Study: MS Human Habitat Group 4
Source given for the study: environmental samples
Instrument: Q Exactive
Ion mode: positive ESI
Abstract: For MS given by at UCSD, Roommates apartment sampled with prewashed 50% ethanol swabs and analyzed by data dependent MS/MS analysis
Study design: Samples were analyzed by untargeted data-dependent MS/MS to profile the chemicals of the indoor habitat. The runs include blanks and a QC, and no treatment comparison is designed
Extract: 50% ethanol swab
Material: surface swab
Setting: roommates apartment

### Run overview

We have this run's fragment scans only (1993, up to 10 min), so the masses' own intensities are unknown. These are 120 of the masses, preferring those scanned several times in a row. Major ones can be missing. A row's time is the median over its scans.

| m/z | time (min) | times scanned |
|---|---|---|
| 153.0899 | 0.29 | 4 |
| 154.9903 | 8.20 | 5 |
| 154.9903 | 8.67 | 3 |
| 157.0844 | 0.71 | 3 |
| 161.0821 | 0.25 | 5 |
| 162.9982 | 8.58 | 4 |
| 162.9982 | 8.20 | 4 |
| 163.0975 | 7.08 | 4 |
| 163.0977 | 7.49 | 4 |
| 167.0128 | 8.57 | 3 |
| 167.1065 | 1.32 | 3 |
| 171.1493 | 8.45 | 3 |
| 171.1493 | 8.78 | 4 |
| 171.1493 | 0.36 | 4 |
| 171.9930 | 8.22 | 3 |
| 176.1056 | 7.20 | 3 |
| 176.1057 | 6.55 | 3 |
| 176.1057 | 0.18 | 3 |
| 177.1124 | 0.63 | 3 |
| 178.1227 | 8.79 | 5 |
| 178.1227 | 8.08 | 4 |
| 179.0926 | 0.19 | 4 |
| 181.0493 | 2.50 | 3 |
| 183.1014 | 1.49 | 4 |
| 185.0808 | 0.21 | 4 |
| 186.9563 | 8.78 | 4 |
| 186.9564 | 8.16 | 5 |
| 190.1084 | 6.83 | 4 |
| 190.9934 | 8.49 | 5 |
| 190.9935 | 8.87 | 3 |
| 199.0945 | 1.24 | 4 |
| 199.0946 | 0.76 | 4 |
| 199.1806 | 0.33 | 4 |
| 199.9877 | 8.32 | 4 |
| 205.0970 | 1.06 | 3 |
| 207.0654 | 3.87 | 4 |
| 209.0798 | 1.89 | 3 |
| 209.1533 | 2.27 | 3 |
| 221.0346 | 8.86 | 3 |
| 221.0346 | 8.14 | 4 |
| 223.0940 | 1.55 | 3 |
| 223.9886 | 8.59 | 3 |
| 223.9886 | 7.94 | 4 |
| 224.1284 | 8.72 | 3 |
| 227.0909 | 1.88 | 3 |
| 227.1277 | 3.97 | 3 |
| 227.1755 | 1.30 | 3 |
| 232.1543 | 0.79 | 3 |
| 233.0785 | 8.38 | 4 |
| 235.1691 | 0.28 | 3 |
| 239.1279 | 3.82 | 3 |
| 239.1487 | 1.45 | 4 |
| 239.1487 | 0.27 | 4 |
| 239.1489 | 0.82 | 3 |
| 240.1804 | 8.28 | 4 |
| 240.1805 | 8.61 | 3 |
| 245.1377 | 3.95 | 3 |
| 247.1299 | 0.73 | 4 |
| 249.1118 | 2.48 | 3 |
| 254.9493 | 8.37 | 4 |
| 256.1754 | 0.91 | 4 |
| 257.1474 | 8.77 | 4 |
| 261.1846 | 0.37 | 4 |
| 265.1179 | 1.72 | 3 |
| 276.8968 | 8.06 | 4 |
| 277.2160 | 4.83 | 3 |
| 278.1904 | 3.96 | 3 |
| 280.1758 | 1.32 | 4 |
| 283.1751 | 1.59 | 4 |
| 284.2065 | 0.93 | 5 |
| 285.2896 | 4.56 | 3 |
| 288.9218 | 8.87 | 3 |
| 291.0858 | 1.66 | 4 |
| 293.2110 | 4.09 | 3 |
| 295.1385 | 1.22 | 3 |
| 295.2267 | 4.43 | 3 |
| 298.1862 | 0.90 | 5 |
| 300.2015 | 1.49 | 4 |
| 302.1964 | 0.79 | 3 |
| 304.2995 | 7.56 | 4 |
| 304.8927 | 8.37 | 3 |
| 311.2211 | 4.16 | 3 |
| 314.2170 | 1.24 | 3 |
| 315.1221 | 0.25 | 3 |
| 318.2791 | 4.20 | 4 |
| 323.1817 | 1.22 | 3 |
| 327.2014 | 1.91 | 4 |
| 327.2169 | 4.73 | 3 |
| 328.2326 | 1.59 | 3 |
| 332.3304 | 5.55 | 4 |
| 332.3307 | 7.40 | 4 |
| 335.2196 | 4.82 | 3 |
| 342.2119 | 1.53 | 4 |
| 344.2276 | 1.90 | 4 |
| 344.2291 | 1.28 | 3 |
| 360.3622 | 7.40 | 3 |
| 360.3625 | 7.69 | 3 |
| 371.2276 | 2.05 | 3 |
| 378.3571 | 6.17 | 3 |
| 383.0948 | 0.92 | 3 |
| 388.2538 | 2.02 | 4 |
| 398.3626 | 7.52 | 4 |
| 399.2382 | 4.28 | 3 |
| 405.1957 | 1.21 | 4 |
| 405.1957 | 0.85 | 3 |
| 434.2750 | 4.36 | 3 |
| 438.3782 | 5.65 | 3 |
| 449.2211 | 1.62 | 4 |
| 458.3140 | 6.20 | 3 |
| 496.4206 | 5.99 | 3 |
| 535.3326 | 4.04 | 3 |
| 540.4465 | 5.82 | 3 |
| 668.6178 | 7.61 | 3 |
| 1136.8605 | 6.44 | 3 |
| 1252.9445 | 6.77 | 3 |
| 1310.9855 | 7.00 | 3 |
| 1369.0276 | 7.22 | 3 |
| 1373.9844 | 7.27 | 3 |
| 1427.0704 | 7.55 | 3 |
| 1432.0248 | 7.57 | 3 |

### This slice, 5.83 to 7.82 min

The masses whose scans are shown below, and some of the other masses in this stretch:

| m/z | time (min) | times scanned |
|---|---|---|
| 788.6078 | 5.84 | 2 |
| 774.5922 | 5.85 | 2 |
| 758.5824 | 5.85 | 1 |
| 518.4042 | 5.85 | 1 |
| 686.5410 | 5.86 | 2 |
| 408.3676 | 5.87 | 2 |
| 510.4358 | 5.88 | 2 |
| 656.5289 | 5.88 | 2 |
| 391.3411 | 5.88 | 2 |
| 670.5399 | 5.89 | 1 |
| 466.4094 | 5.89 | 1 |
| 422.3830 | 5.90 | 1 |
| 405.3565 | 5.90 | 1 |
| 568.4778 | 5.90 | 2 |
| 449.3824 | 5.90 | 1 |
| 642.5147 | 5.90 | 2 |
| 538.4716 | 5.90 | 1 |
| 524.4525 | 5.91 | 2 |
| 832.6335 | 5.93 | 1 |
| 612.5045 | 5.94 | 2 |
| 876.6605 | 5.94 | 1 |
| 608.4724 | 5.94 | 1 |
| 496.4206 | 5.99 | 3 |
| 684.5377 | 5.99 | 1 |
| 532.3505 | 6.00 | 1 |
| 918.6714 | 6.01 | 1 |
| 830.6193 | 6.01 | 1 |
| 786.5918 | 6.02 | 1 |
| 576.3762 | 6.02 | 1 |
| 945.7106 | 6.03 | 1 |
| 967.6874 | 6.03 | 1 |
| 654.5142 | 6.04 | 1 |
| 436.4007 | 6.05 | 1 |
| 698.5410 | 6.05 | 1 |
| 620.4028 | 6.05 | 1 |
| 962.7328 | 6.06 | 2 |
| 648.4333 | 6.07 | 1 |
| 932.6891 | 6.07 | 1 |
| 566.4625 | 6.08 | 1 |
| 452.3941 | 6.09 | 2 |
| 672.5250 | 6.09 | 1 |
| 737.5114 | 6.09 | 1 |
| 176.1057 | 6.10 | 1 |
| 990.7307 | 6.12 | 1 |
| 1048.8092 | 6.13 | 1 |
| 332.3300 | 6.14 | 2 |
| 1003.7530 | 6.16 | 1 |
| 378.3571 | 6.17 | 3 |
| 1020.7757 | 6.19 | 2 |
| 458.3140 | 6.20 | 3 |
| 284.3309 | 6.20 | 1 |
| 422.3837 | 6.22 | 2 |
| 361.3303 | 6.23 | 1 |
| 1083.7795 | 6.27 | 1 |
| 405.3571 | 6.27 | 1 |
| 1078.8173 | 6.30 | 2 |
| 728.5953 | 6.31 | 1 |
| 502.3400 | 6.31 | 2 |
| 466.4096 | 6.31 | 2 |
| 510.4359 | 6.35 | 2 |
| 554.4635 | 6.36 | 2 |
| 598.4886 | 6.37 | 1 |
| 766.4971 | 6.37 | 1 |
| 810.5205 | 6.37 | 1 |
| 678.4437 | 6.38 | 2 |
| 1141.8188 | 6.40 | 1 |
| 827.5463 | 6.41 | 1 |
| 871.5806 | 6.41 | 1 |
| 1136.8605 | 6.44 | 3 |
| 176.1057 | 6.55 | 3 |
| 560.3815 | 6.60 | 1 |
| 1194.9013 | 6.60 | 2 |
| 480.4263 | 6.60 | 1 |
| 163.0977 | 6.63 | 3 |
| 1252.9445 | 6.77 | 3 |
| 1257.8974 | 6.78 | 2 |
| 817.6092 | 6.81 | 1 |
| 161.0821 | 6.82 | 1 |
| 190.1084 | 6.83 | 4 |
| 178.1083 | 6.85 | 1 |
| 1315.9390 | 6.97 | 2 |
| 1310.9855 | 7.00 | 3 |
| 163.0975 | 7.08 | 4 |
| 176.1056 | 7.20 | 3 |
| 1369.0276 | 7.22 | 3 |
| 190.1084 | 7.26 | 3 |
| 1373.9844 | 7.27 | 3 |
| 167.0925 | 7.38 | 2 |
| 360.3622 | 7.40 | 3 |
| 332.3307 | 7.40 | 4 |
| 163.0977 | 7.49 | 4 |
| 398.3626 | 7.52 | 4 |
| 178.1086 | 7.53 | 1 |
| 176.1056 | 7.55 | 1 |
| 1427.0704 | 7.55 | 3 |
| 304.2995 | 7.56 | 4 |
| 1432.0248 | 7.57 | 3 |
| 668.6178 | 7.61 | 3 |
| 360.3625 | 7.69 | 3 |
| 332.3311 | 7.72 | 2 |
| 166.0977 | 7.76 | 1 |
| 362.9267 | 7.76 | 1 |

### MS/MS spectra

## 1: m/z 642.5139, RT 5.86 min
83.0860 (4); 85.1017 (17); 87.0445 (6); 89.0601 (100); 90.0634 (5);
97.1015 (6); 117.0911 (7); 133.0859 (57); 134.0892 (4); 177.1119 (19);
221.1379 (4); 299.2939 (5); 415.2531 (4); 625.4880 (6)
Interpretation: [M+NH4]+ of C33H68O10; a weak lead is CCCCCCCCCCCCCCCOCCOCCOCCOCCOCCOCCOCCOCCOCCO or something close to it. Likely class: Organooxygen compounds.
Peaks:
- m/z 83.0860 C6H11+
- m/z 85.1017 C6H13+
- m/z 87.0445 C4H7O2+
- m/z 89.0601 C4H9O2+
- m/z 97.1015 C7H13+
- m/z 117.0911 C6H13O2+
- m/z 299.2939 C19H39O2+
- m/z 625.4880 C33H69O10+ (NH3 lost)

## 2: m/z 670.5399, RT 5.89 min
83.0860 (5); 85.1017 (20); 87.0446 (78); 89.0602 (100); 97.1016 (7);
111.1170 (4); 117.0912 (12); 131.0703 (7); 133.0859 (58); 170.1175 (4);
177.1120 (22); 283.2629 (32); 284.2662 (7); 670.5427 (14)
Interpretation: By mass alone: 117.0912 C6H13O2+, 97.1016 C7H13+, 89.0602 C4H9O2+, 87.0446 C4H7O2+, 85.1017 C6H13+. Possible markers: 89.0602 (polyethylene glycol unit).

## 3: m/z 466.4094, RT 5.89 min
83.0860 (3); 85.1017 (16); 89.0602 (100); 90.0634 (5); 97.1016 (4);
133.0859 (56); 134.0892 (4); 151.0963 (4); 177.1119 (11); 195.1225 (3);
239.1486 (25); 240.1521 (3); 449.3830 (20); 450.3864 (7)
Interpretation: [M+NH4]+ of C25H52O6; a weak lead is CCCCCCCCCCCCCCCOCCOCCOCCOCCOCCO or something close to it. Likely class: Organooxygen compounds.
Peaks:
- m/z 85.1017 C6H13+
- m/z 97.1016 C7H13+
- m/z 151.0963 C6H15O4+
- m/z 239.1486 C10H23O6+
- m/z 449.3830 C25H53O6+ (NH3 lost)

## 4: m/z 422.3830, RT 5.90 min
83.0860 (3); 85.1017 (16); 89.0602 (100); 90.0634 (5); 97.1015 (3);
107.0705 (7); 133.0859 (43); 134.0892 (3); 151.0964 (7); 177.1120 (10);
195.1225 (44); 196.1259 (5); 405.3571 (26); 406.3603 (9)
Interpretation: [M+NH4]+ of C23H48O5; a weak lead is 2-[2-[2-(2-pentadecoxyethoxy)ethoxy]ethoxy]ethanol, CCCCCCCCCCCCCCCOCCOCCOCCOCCO or something close to it. Likely class: Organooxygen compounds.
Peaks:
- m/z 85.1017 C6H13+
- m/z 107.0705 C4H11O3+
- m/z 151.0964 C6H15O4+
- m/z 195.1225 C8H19O5+
- m/z 405.3571 C23H49O5+ (NH3 lost)

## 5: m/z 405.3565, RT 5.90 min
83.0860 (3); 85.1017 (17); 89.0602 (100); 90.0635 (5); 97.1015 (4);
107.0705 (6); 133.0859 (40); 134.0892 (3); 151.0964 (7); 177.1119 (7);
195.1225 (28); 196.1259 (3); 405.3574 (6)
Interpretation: Appears at about the same time as scan 4, and the two masses fit one molecule, C23H48O5, as [M+NH4]+ there and [M+H]+ here. So this ion is probably C23H49O5+.
Peaks:
- m/z 85.1017 C6H13+
- m/z 107.0705 C4H11O3+
- m/z 151.0964 C6H15O4+
- m/z 195.1225 C8H19O5+
- m/z 405.3574 precursor

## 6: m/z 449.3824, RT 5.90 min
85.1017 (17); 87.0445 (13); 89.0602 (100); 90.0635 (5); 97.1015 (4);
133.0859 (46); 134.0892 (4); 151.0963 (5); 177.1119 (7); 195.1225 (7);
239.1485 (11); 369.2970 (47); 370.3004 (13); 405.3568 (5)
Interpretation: Elutes with scan 3, and together they fit one molecule, C25H52O6, as [M+NH4]+ there and [M+H]+ here. [M+H]+ of C25H52O6; a weak lead is CCCCCCCCCCCCCCCOCCOCCOCCOCCOCCO or something close to it. Likely class: Organooxygen compounds.
Peaks:
- m/z 85.1017 C6H13+
- m/z 87.0445 C4H7O2+
- m/z 151.0963 C6H15O4+
- m/z 195.1225 C8H19O5+
- m/z 239.1485 C10H23O6+
- m/z 405.3568 C23H49O5+ (C2H4O lost)

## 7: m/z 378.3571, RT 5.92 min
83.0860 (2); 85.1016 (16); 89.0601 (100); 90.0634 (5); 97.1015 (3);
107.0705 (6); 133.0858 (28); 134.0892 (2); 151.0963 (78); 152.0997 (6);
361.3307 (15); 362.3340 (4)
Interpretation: [M+NH4]+ of C21H44O4; a weak lead is 2-[2-(2-pentadecoxyethoxy)ethoxy]ethanol, CCCCCCCCCCCCCCCOCCOCCOCCO or something close to it. Likely class: Organooxygen compounds.
Peaks:
- m/z 85.1016 C6H13+
- m/z 107.0705 C4H11O3+
- m/z 151.0963 C6H15O4+
- m/z 361.3307 C21H45O4+ (NH3 lost)

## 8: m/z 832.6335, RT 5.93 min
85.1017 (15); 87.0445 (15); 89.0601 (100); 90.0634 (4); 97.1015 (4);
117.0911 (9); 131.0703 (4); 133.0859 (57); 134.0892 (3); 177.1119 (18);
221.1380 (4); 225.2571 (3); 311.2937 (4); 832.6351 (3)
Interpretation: Likely formula C42H86O14 ([M+NH4]+, ion C42H90NO14+). Likely class: Organooxygen compounds.
Peaks:
- m/z 85.1017 C6H13+
- m/z 87.0445 C4H7O2+
- m/z 89.0601 C4H9O2+
- m/z 117.0911 C6H13O2+
- m/z 131.0703 C6H11O3+
- m/z 832.6351 precursor

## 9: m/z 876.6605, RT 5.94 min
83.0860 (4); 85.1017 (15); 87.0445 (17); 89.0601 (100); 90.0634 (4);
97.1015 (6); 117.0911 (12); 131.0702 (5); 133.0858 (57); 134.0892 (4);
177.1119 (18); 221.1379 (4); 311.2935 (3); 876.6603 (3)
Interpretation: Likely formula C44H90O15 ([M+NH4]+, ion C44H94NO15+). Likely class: Organooxygen compounds.
Peaks:
- m/z 85.1017 C6H13+
- m/z 87.0445 C4H7O2+
- m/z 89.0601 C4H9O2+
- m/z 97.1015 C7H13+
- m/z 117.0911 C6H13O2+
- m/z 131.0702 C6H11O3+
- m/z 876.6603 precursor
Chance of each structure for C44H90O15 [M+NH4]+:
- CCCCCCCCCCCCCCCCOCCOCCOCCOCCOCCOCCOCCOCCOCCOCCOCCOCCOCCOCCO: 0.43
- none of these: 0.57

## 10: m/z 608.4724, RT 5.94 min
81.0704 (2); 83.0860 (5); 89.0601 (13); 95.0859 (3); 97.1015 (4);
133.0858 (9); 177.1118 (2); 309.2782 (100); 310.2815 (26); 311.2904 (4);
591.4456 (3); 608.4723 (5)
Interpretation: Likely formula C32H62O9 ([M+NH4]+, ion C32H66NO9+). Likely class: Fatty Acyls.
Peaks:
- m/z 83.0860 C6H11+
- m/z 97.1015 C7H13+
- m/z 309.2782 C20H37O2+
- m/z 608.4723 precursor
Chance of each structure for C32H62O9 [M+NH4]+:
- CCCCCCCCC=CCCCCCCCC(=O)OCCOCCOCCOCCOCCOCCOCCO (in silico): 0.17
- none of these: 0.83

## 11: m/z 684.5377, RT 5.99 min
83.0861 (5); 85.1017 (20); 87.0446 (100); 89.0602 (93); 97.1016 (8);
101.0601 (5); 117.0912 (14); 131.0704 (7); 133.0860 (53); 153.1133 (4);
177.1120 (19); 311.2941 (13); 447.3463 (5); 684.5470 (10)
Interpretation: Formula candidates: C39H74NO8+, score 0.29. By mass alone: 131.0704 C6H11O3+, 117.0912 C6H13O2+, 97.1016 C7H13+, 89.0602 C4H9O2+, 87.0446 C4H7O2+, 85.1017 C6H13+, 83.0861 C6H11+. Possible markers: 89.0602 (polyethylene glycol unit).

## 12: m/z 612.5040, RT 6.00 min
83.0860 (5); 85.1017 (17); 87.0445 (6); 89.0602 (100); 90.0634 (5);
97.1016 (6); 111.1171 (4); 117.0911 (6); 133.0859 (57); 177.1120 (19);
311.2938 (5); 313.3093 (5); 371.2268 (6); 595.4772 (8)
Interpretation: Likely formula C32H66O9 ([M+NH4]+, ion C32H70NO9+). Likely class: Organooxygen compounds.
Peaks:
- m/z 83.0860 C6H11+
- m/z 85.1017 C6H13+
- m/z 87.0445 C4H7O2+
- m/z 97.1016 C7H13+
- m/z 117.0911 C6H13O2+
- m/z 311.2938 C20H39O2+
- m/z 313.3093 C20H41O2+
- m/z 371.2268 C16H35O9+
- m/z 595.4772 C32H67O9+ (NH3 lost)
Chance of each structure for C32H66O9 [M+NH4]+:
- CCCCCCCCCCCCCCCCOCCOCCOCCOCCOCCOCCOCCOCCO: 0.53
- none of these: 0.47

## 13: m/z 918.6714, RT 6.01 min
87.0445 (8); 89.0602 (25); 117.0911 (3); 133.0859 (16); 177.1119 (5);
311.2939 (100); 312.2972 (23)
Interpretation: Likely CCCCCCCCCCCCCCCCCC(=O)OCCOCCOCCOCCOCCOCCOCCOCCOCCOCCOCCOCCOCCOCCO or a close isomer (C46H92O16, [M+NH4]+). Likely class: Fatty Acyls.
Peaks:
- m/z 87.0445 C4H7O2+
- m/z 89.0602 C4H9O2+
- m/z 311.2939 C20H39O2+

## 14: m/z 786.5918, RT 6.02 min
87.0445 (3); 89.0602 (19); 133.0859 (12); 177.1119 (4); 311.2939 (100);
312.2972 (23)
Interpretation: [M+NH4]+ of C40H80O13; a weak lead is CCCCCCCCCCCCCCCCCC(=O)OCCOCCOCCOCCOCCOCCOCCOCCOCCOCCOCCO or something close to it. Likely class: Fatty Acyls.
Peaks:
- m/z 89.0602 C4H9O2+
- m/z 311.2939 C20H39O2+

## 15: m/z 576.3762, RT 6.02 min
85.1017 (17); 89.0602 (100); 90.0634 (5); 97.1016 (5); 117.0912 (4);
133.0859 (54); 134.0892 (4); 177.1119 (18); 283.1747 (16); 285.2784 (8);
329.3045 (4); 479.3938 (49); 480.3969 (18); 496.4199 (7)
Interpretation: [M+NH4]+ of C26H54O10S; a weak lead is CCCCCCCCCCCCCCOCCOCCOCCOCCOCCOCCOS(=O)(=O)O or something close to it. Likely class: Organic sulfuric acids and derivatives.
Peaks:
- m/z 85.1017 C6H13+
- m/z 89.0602 C4H9O2+
- m/z 97.1016 C7H13+
- m/z 283.1747 C12H27O7+
- m/z 285.2784 C18H37O2+
- m/z 479.3938 C26H55O7+ (H3NO3S lost)

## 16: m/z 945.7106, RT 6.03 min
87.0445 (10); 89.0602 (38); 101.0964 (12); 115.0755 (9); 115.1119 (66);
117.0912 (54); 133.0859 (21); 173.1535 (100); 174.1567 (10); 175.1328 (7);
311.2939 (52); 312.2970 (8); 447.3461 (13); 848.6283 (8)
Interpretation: Tentative composition C49H101O16+. Another ion of the same compound would help confirm this.
Peaks:
- m/z 87.0445 C4H7O2+
- m/z 89.0602 C4H9O2+
- m/z 101.0964 C6H13O+
- m/z 115.0755 C6H11O2+
- m/z 115.1119 C7H15O+
- m/z 117.0912 C6H13O2+
- m/z 173.1535 C10H21O2+
- m/z 175.1328 C9H19O3+
- m/z 311.2939 C20H39O2+
- m/z 447.3461 C28H47O4+

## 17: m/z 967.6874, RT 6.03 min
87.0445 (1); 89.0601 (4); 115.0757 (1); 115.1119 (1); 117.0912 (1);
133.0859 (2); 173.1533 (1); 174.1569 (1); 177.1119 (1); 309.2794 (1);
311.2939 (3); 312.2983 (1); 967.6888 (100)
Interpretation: Tentative composition C49H100NaO16+. Another ion of the same compound would help confirm this.
Peaks:
- m/z 87.0445 C4H7O2+
- m/z 89.0601 C4H9O2+
- m/z 115.0757 C6H11O2+
- m/z 115.1119 C7H15O+
- m/z 117.0912 C6H13O2+
- m/z 173.1533 C10H21O2+
- m/z 309.2794 C20H37O2+
- m/z 311.2939 C20H39O2+
- m/z 967.6888 precursor

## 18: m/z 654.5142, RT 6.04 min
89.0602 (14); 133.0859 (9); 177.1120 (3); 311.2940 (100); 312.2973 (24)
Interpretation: Likely CCCCCCCCCCCCCCCCCC(=O)OCCOCCOCCOCCOCCOCCOCCOCCO or a close isomer (C34H68O10, [M+NH4]+). Likely class: Fatty Acyls.
Peaks:
- m/z 311.2940 C20H39O2+

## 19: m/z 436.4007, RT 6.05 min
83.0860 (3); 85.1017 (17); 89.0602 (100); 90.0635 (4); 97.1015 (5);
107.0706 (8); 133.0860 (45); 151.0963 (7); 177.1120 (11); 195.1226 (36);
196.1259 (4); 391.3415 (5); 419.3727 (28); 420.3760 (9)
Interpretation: Likely formula C24H50O5 ([M+NH4]+, ion C24H54NO5+).
Peaks:
- m/z 85.1017 C6H13+
- m/z 97.1015 C7H13+
- m/z 107.0706 C4H11O3+
- m/z 151.0963 C6H15O4+
- m/z 195.1226 C8H19O5+
- m/z 391.3415 C22H47O5+ (C2H7N lost)
- m/z 419.3727 C24H51O5+ (NH3 lost)
Chance of each structure for C24H50O5 [M+NH4]+:
- 2-[2-[2-(2-hexadecoxyethoxy)ethoxy]ethoxy]ethanol, CCCCCCCCCCCCCCCCOCCOCCOCCOCCO: 0.50
- none of these: 0.50

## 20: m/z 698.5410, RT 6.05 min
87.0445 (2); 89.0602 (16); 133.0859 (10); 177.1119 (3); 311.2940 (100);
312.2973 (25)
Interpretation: Likely CCCCCCCCCCCCCCCCCC(=O)OCCOCCOCCOCCOCCOCCOCCOCCOCCO or a close isomer (C36H72O11, [M+NH4]+). Likely class: Fatty Acyls.
Peaks:
- m/z 89.0602 C4H9O2+
- m/z 311.2940 C20H39O2+

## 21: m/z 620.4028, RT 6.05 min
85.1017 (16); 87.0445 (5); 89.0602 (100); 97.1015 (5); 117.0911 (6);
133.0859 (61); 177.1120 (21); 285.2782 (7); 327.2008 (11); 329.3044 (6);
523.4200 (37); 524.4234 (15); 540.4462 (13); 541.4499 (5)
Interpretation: Likely CCCCCCCCCCCCCCOCCOCCOCCOCCOCCOCCOCCOS(=O)(=O)O or a close isomer (C28H58O11S, [M+NH4]+). Likely class: Organic sulfuric acids and derivatives.
Peaks:
- m/z 85.1017 C6H13+
- m/z 87.0445 C4H7O2+
- m/z 89.0602 C4H9O2+
- m/z 97.1015 C7H13+
- m/z 117.0911 C6H13O2+
- m/z 285.2782 C18H37O2+
- m/z 329.3044 C20H41O3+
- m/z 523.4200 C28H59O8+ (H3NO3S lost)

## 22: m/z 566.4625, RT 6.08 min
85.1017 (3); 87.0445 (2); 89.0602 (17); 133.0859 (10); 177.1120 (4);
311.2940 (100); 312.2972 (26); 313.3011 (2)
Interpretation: Likely CCCCCCCCCCCCCCCCCC(=O)OCCOCCOCCOCCOCCOCCO or a close isomer (C30H60O8, [M+NH4]+). Likely class: Fatty Acyls.
Peaks:
- m/z 311.2940 C20H39O2+

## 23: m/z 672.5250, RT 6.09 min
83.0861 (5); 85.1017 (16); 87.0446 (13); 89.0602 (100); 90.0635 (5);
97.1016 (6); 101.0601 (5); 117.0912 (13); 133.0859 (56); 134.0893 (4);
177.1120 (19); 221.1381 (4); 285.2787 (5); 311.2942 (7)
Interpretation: Likely formula C34H70O11 ([M+NH4]+, ion C34H74NO11+). Likely class: Organooxygen compounds.
Peaks:
- m/z 83.0861 C6H11+
- m/z 85.1017 C6H13+
- m/z 87.0446 C4H7O2+
- m/z 89.0602 C4H9O2+
- m/z 97.1016 C7H13+
- m/z 101.0601 C5H9O2+
- m/z 117.0912 C6H13O2+
- m/z 221.1381 C10H21O5+
- m/z 285.2787 C18H37O2+
- m/z 311.2942 C20H39O2+
Chance of each structure for C34H70O11 [M+NH4]+:
- CCCCCCCCCCCCCCOCCOCCOCCOCCOCCOCCOCCOCCOCCOCCO: 0.50
- none of these: 0.50

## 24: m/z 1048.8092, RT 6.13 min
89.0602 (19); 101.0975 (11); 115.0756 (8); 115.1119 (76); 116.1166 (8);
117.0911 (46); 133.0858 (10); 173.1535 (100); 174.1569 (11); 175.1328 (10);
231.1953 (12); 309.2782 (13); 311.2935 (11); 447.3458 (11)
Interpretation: By mass alone: 117.0911 C6H13O2+, 115.1119 C7H15O+, 115.0756 C6H11O2+, 89.0602 C4H9O2+. Possible markers: 89.0602 (polyethylene glycol unit).

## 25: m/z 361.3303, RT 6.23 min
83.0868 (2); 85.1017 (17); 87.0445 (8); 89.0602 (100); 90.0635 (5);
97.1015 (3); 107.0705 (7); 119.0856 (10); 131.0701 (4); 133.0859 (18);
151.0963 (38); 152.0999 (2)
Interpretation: This mass peaks at the same time as that of scan 7, and the two masses fit one molecule, C21H44O4, as [M+NH4]+ there and [M+H]+ here. The ion is then C21H45O4+.
Peaks:
- m/z 85.1017 C6H13+
- m/z 87.0445 C4H7O2+
- m/z 107.0705 C4H11O3+
- m/z 119.0856 C9H11+
- m/z 131.0701 C6H11O3+
- m/z 151.0963 C6H15O4+

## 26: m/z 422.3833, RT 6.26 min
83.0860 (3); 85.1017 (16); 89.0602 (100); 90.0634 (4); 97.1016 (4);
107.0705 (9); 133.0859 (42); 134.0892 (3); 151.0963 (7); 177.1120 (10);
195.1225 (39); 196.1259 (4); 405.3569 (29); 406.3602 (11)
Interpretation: [M+NH4]+ of C23H48O5; a weak lead is 2-[2-[2-(2-pentadecoxyethoxy)ethoxy]ethoxy]ethanol, CCCCCCCCCCCCCCCOCCOCCOCCOCCO or something close to it. Likely class: Organooxygen compounds.
Peaks:
- m/z 85.1017 C6H13+
- m/z 107.0705 C4H11O3+
- m/z 151.0963 C6H15O4+
- m/z 195.1225 C8H19O5+
- m/z 405.3569 C23H49O5+ (NH3 lost)

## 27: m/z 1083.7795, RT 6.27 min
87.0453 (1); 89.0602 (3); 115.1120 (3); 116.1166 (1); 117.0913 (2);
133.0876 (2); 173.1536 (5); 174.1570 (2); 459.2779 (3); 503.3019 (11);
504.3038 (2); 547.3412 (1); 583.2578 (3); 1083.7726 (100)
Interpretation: By mass alone: 117.0913 C6H13O2+, 115.1120 C7H15O+, 89.0602 C4H9O2+. Possible markers: 89.0602 (polyethylene glycol unit).

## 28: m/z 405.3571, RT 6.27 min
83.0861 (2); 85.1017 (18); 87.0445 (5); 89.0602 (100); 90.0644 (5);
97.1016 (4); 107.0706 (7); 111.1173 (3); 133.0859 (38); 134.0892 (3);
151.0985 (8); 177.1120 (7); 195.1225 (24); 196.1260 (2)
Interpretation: Comes out with scan 26, and the two masses fit one molecule, C23H48O5, as [M+NH4]+ there and [M+H]+ here. That would make the ion C23H49O5+.
Peaks:
- m/z 85.1017 C6H13+
- m/z 87.0445 C4H7O2+
- m/z 107.0706 C4H11O3+
- m/z 195.1225 C8H19O5+

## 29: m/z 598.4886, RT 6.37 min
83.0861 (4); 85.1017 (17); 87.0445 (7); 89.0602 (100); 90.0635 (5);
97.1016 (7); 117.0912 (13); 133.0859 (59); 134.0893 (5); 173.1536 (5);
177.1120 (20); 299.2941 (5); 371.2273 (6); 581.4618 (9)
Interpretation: Composition C31H68NO9+; not identified further. Likely class: Organooxygen compounds.
Peaks:
- m/z 83.0861 C6H11+
- m/z 85.1017 C6H13+
- m/z 87.0445 C4H7O2+
- m/z 97.1016 C7H13+
- m/z 117.0912 C6H13O2+
- m/z 173.1536 C10H21O2+
- m/z 299.2941 C19H39O2+
- m/z 371.2273 C16H35O9+
- m/z 581.4618 C31H65O9+ (NH3 lost)

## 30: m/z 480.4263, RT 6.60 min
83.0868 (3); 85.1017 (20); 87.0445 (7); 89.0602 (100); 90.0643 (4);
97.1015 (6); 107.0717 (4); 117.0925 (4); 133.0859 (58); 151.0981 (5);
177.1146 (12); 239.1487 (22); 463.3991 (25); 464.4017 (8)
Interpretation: Likely formula C26H54O6 ([M+NH4]+, ion C26H58NO6+). Likely class: Organooxygen compounds.
Peaks:
- m/z 85.1017 C6H13+
- m/z 87.0445 C4H7O2+
- m/z 97.1015 C7H13+
- m/z 239.1487 C10H23O6+
- m/z 463.3991 C26H55O6+ (NH3 lost)

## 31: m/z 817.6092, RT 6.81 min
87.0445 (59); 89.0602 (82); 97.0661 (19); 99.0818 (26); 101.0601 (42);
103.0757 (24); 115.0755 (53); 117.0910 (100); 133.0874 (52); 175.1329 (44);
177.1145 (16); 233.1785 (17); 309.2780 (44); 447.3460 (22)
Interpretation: By mass alone: 115.0755 C6H11O2+, 103.0757 C5H11O2+, 101.0601 C5H9O2+, 89.0602 C4H9O2+, 87.0445 C4H7O2+. Possible markers: 89.0602 (polyethylene glycol unit).

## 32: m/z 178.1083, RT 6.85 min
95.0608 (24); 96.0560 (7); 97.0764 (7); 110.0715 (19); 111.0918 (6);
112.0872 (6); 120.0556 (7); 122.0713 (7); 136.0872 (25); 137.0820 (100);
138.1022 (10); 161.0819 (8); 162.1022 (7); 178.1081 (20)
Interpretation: Composition C8H12N5+; not identified further.
Peaks:
- m/z 95.0608 C5H7N2+ (C3H5N3 lost)
- m/z 96.0560 C4H6N3+ (C4H6N2 lost)
- m/z 97.0764 C5H9N2+ (C3H3N3 lost)
- m/z 110.0715 C5H8N3+ (C3H4N2 lost)
- m/z 111.0918 C6H11N2+ (C2HN3 lost)
- m/z 112.0872 C5H10N3+ (C3H2N2 lost)
- m/z 120.0556 C6H6N3+ (C2H6N2 lost)
- m/z 122.0713 C6H8N3+ (C2H4N2 lost)
- m/z 136.0872 C7H10N3+ (CH2N2 lost)
- m/z 137.0820 C6H9N4+ (C2H3N lost)
- m/z 138.1022 C7H12N3+ (CN2 lost)
- m/z 161.0819 C8H9N4+ (NH3 lost)
- m/z 178.1081 precursor

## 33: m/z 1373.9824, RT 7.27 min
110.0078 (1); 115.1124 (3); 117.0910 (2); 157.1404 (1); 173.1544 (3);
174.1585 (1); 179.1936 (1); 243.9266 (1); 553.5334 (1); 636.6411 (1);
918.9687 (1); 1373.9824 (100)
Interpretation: By mass alone: 173.1544 C10H21O2+, 115.1124 C7H15O+.

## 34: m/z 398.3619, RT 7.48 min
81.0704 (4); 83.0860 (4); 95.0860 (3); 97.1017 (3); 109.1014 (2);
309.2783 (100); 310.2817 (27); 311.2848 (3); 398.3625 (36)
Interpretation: Composition C24H48NO3+; not identified further. Likely class: Fatty Acyls.
Peaks:
- m/z 83.0860 C6H11+
- m/z 309.2783 C20H37O2+ (C4H11NO lost)
- m/z 398.3625 precursor
Chance of each structure for C24H48NO3 [M]+:
- CCCCCCCCC=CCCCCCCCC(=O)OCC[N+](C)(C)CCO: 0.46
- none of these: 0.54

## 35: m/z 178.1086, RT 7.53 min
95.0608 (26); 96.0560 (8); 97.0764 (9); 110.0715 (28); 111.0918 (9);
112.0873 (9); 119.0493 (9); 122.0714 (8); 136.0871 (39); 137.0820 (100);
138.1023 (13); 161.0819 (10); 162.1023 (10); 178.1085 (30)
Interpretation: Composition C8H12N5+; not identified further.
Peaks:
- m/z 95.0608 C5H7N2+ (C3H5N3 lost)
- m/z 96.0560 C4H6N3+ (C4H6N2 lost)
- m/z 97.0764 C5H9N2+ (C3H3N3 lost)
- m/z 110.0715 C5H8N3+ (C3H4N2 lost)
- m/z 111.0918 C6H11N2+ (C2HN3 lost)
- m/z 112.0873 C5H10N3+ (C3H2N2 lost)
- m/z 122.0714 C6H8N3+ (C2H4N2 lost)
- m/z 136.0871 C7H10N3+ (CH2N2 lost)
- m/z 137.0820 C6H9N4+ (C2H3N lost)
- m/z 138.1023 C7H12N3+ (CN2 lost)
- m/z 161.0819 C8H9N4+ (NH3 lost)
- m/z 178.1085 precursor

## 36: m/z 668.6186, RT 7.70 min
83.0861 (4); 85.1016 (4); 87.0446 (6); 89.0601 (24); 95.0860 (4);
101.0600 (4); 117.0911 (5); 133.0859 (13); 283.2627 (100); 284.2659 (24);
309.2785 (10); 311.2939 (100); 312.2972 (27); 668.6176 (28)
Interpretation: Tentative composition C41H82NO5+.
Peaks:
- m/z 87.0446 C4H7O2+
- m/z 117.0911 C6H13O2+
- m/z 283.2627 C18H35O2+
- m/z 309.2785 C20H37O2+
- m/z 311.2939 C20H39O2+
- m/z 668.6176 precursor

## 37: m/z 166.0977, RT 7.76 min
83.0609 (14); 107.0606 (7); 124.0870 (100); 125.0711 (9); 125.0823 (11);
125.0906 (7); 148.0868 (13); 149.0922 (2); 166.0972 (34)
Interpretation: Likely formula C8H11N3O ([M+H]+, ion C8H12N3O+).
Peaks:
- m/z 83.0609 C4H7N2+ (C4H5NO lost)
- m/z 107.0606 C6H7N2+ (C2H5NO lost)
- m/z 124.0870 C6H10N3+ (C2H2O lost)
- m/z 125.0711 C6H9N2O+ (C2H3N lost)
- m/z 148.0868 C8H10N3+ (H2O lost)
- m/z 166.0972 precursor
Chance of each structure for C8H11N3O [M+H]+:
- N-(2,5-dimethylpyrimidin-4-yl)acetamide, CC(=O)Nc1nc(C)ncc1C (in silico): 0.09
- CC(=O)Nc1cnc(C)nc1C (in silico): 0.04
- CC(=O)Nc1nc(C)cnc1C (in silico): 0.04
- none of these: 0.83

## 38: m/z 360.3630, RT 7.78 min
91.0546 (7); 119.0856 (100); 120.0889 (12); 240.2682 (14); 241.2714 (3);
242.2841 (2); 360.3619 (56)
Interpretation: Composition C25H46N+; not identified further. Likely class: Benzene and substituted derivatives.
Peaks:
- m/z 91.0546 C7H7+
- m/z 119.0856 C9H11+
- m/z 240.2682 C16H34N+
- m/z 360.3619 precursor

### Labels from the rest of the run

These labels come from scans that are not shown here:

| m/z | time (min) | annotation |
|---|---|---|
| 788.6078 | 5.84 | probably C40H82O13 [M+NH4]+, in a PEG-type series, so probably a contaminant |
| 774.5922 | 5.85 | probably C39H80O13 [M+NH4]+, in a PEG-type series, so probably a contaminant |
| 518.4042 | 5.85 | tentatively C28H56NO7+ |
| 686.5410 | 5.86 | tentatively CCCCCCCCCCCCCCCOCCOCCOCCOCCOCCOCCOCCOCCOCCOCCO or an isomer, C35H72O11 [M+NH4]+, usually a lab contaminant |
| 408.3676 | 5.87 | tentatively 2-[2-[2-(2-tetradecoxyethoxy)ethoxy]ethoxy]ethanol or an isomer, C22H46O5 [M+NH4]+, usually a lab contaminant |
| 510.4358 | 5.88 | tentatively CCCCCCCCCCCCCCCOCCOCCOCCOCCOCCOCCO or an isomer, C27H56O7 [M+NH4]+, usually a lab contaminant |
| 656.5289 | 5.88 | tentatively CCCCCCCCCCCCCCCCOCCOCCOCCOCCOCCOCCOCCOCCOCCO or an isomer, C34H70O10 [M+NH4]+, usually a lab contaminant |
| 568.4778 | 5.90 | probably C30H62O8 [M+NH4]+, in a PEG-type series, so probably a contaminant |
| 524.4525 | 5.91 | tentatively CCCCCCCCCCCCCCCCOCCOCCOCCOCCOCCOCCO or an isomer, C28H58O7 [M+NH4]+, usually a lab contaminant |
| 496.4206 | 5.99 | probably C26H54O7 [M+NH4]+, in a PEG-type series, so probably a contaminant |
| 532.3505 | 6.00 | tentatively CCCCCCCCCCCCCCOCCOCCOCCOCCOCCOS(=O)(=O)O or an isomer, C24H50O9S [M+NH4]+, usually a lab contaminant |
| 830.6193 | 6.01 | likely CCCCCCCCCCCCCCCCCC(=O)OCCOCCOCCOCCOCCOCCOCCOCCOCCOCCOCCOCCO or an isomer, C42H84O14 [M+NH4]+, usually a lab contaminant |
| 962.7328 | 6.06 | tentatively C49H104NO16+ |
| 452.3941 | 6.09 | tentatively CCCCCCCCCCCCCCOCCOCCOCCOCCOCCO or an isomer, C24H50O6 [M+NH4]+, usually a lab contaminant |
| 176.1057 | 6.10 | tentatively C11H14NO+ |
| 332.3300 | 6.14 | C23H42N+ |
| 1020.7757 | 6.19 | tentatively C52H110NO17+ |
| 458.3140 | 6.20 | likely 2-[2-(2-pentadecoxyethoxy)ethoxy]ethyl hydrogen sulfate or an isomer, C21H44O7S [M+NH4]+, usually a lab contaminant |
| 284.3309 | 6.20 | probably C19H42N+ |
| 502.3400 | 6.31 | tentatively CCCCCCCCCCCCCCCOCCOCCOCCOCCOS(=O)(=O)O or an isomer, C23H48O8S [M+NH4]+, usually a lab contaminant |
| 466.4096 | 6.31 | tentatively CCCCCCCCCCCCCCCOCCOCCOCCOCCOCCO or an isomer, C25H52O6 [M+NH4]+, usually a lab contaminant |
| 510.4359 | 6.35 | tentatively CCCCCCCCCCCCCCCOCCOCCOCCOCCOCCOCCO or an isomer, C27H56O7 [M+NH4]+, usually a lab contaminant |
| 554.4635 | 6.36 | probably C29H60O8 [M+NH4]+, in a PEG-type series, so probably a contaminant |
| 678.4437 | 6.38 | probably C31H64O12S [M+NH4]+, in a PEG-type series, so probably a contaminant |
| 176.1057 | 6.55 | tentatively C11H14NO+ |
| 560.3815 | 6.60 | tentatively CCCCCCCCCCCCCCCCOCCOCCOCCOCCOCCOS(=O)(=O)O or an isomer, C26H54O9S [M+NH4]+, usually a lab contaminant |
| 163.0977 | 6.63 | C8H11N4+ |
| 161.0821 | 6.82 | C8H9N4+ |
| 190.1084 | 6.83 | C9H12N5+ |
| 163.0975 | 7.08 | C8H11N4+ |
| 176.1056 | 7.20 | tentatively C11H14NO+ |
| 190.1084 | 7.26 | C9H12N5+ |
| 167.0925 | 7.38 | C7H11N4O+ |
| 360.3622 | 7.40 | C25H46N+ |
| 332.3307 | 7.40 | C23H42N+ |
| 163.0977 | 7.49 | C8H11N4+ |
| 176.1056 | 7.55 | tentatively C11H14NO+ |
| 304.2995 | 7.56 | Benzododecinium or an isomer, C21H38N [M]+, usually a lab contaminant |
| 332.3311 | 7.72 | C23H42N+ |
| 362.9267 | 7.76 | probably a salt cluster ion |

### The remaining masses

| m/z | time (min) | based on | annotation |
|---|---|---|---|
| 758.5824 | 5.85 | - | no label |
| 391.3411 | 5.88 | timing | probably [M+H]+ of the molecule that gives 408.3676 (C22H46O5), usually a lab contaminant |
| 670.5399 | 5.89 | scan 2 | no label |
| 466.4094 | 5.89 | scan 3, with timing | probably [M+NH4]+ of the molecule that gives 449.3824 (tentatively CCCCCCCCCCCCCCCOCCOCCOCCOCCOCCO or an isomer), usually a lab contaminant |
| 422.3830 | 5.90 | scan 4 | tentatively 2-[2-[2-(2-pentadecoxyethoxy)ethoxy]ethoxy]ethanol or an isomer, C23H48O5 [M+NH4]+, usually a lab contaminant |
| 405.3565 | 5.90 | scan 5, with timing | probably [M+H]+ of the molecule that gives 422.3830 (C23H48O5), usually a lab contaminant |
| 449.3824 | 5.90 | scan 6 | tentatively CCCCCCCCCCCCCCCOCCOCCOCCOCCOCCO or an isomer, C25H52O6 [M+H]+, usually a lab contaminant |
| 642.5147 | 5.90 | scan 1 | tentatively CCCCCCCCCCCCCCCOCCOCCOCCOCCOCCOCCOCCOCCOCCO or an isomer, C33H68O10 [M+NH4]+, usually a lab contaminant |
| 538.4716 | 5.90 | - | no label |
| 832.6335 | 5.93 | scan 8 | probably C42H86O14 [M+NH4]+, in a PEG-type series, so probably a contaminant |
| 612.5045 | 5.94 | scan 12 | probably C32H66O9 [M+NH4]+, in a PEG-type series, so probably a contaminant |
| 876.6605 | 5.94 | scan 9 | probably C44H90O15 [M+NH4]+, in a PEG-type series, so probably a contaminant |
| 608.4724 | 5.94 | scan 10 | probably C32H62O9 [M+NH4]+ |
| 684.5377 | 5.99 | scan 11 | no label |
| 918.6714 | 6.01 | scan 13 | likely CCCCCCCCCCCCCCCCCC(=O)OCCOCCOCCOCCOCCOCCOCCOCCOCCOCCOCCOCCOCCOCCO or an isomer, C46H92O16 [M+NH4]+, usually a lab contaminant |
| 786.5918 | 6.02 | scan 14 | tentatively CCCCCCCCCCCCCCCCCC(=O)OCCOCCOCCOCCOCCOCCOCCOCCOCCOCCOCCO or an isomer, C40H80O13 [M+NH4]+, usually a lab contaminant |
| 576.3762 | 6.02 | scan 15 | tentatively CCCCCCCCCCCCCCOCCOCCOCCOCCOCCOCCOS(=O)(=O)O or an isomer, C26H54O10S [M+NH4]+, usually a lab contaminant |
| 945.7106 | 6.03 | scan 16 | tentatively C49H101O16+ |
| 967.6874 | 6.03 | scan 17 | tentatively C49H100NaO16+ |
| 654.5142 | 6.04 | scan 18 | likely CCCCCCCCCCCCCCCCCC(=O)OCCOCCOCCOCCOCCOCCOCCOCCO or an isomer, C34H68O10 [M+NH4]+, usually a lab contaminant |
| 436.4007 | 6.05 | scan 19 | probably C24H50O5 [M+NH4]+ |
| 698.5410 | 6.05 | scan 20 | likely CCCCCCCCCCCCCCCCCC(=O)OCCOCCOCCOCCOCCOCCOCCOCCOCCO or an isomer, C36H72O11 [M+NH4]+, usually a lab contaminant |
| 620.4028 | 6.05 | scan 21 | likely CCCCCCCCCCCCCCOCCOCCOCCOCCOCCOCCOCCOS(=O)(=O)O or an isomer, C28H58O11S [M+NH4]+, usually a lab contaminant |
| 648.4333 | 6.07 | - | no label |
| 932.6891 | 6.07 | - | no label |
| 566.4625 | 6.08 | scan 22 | likely CCCCCCCCCCCCCCCCCC(=O)OCCOCCOCCOCCOCCOCCO or an isomer, C30H60O8 [M+NH4]+, usually a lab contaminant |
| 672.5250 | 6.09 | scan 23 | probably C34H70O11 [M+NH4]+, in a PEG-type series, so probably a contaminant |
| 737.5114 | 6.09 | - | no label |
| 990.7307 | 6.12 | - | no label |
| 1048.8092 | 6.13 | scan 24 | no label |
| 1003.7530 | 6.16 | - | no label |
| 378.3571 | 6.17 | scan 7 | tentatively 2-[2-(2-pentadecoxyethoxy)ethoxy]ethanol or an isomer, C21H44O4 [M+NH4]+, usually a lab contaminant |
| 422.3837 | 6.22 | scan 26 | tentatively 2-[2-[2-(2-pentadecoxyethoxy)ethoxy]ethoxy]ethanol or an isomer, C23H48O5 [M+NH4]+, usually a lab contaminant |
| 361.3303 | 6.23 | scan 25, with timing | probably [M+H]+ of the molecule that gives 378.3571 (tentatively 2-[2-(2-pentadecoxyethoxy)ethoxy]ethanol or an isomer), usually a lab contaminant |
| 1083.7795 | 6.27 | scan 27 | no label |
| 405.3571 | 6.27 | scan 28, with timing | probably [M+H]+ of the molecule that gives 422.3837 (C23H48O5), usually a lab contaminant |
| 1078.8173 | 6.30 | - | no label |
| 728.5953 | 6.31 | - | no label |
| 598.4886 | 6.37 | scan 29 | C31H68NO9+, in a PEG-type series, so probably a contaminant |
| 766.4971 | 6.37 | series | likely an ethoxylated polymer, in a series with steps of C2H4O |
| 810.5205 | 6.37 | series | likely an ethoxylated polymer, in a series with steps of C2H4O |
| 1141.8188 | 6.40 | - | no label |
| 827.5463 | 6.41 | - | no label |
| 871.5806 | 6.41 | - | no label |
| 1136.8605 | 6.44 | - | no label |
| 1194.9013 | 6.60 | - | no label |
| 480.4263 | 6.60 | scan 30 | probably C26H54O6 [M+NH4]+ |
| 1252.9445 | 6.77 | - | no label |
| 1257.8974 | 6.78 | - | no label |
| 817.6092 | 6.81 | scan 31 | no label |
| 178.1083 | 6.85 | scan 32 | C8H12N5+ |
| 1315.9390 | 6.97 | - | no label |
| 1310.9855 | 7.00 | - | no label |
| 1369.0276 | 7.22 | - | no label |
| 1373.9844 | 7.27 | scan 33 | no label |
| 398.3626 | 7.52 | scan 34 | C24H48NO3+ |
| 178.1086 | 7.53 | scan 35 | C8H12N5+ |
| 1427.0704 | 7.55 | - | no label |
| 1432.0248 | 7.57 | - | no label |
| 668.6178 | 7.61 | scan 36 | tentatively C41H82NO5+ |
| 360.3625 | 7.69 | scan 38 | C25H46N+ |
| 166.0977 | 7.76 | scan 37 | probably C8H11N3O [M+H]+ |

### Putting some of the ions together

- At 5.87 min, 2 masses probably come from one molecule, tentatively 2-[2-[2-(2-tetradecoxyethoxy)ethoxy]ethoxy]ethanol or an isomer (C22H46O5), usually a lab contaminant: 408.3676 [M+NH4]+ and 391.3411 [M+H]+.
- At 5.90 min, 2 masses probably come from one molecule, tentatively 2-[2-[2-(2-pentadecoxyethoxy)ethoxy]ethoxy]ethanol or an isomer (C23H48O5), usually a lab contaminant: 422.3830 [M+NH4]+ and 405.3565 [M+H]+.
- At 5.90 min, 2 masses probably come from one molecule, tentatively CCCCCCCCCCCCCCCOCCOCCOCCOCCOCCO or an isomer (C25H52O6), usually a lab contaminant: 449.3824 [M+H]+ and 466.4094 [M+NH4]+.
- At 6.17 min, 2 masses probably come from one molecule, tentatively 2-[2-(2-pentadecoxyethoxy)ethoxy]ethanol or an isomer (C21H44O4), usually a lab contaminant: 378.3571 [M+NH4]+ and 361.3303 [M+H]+.
- At 6.22 min, 2 masses probably come from one molecule, tentatively 2-[2-[2-(2-pentadecoxyethoxy)ethoxy]ethoxy]ethanol or an isomer (C23H48O5), usually a lab contaminant: 422.3837 [M+NH4]+ and 405.3571 [M+H]+.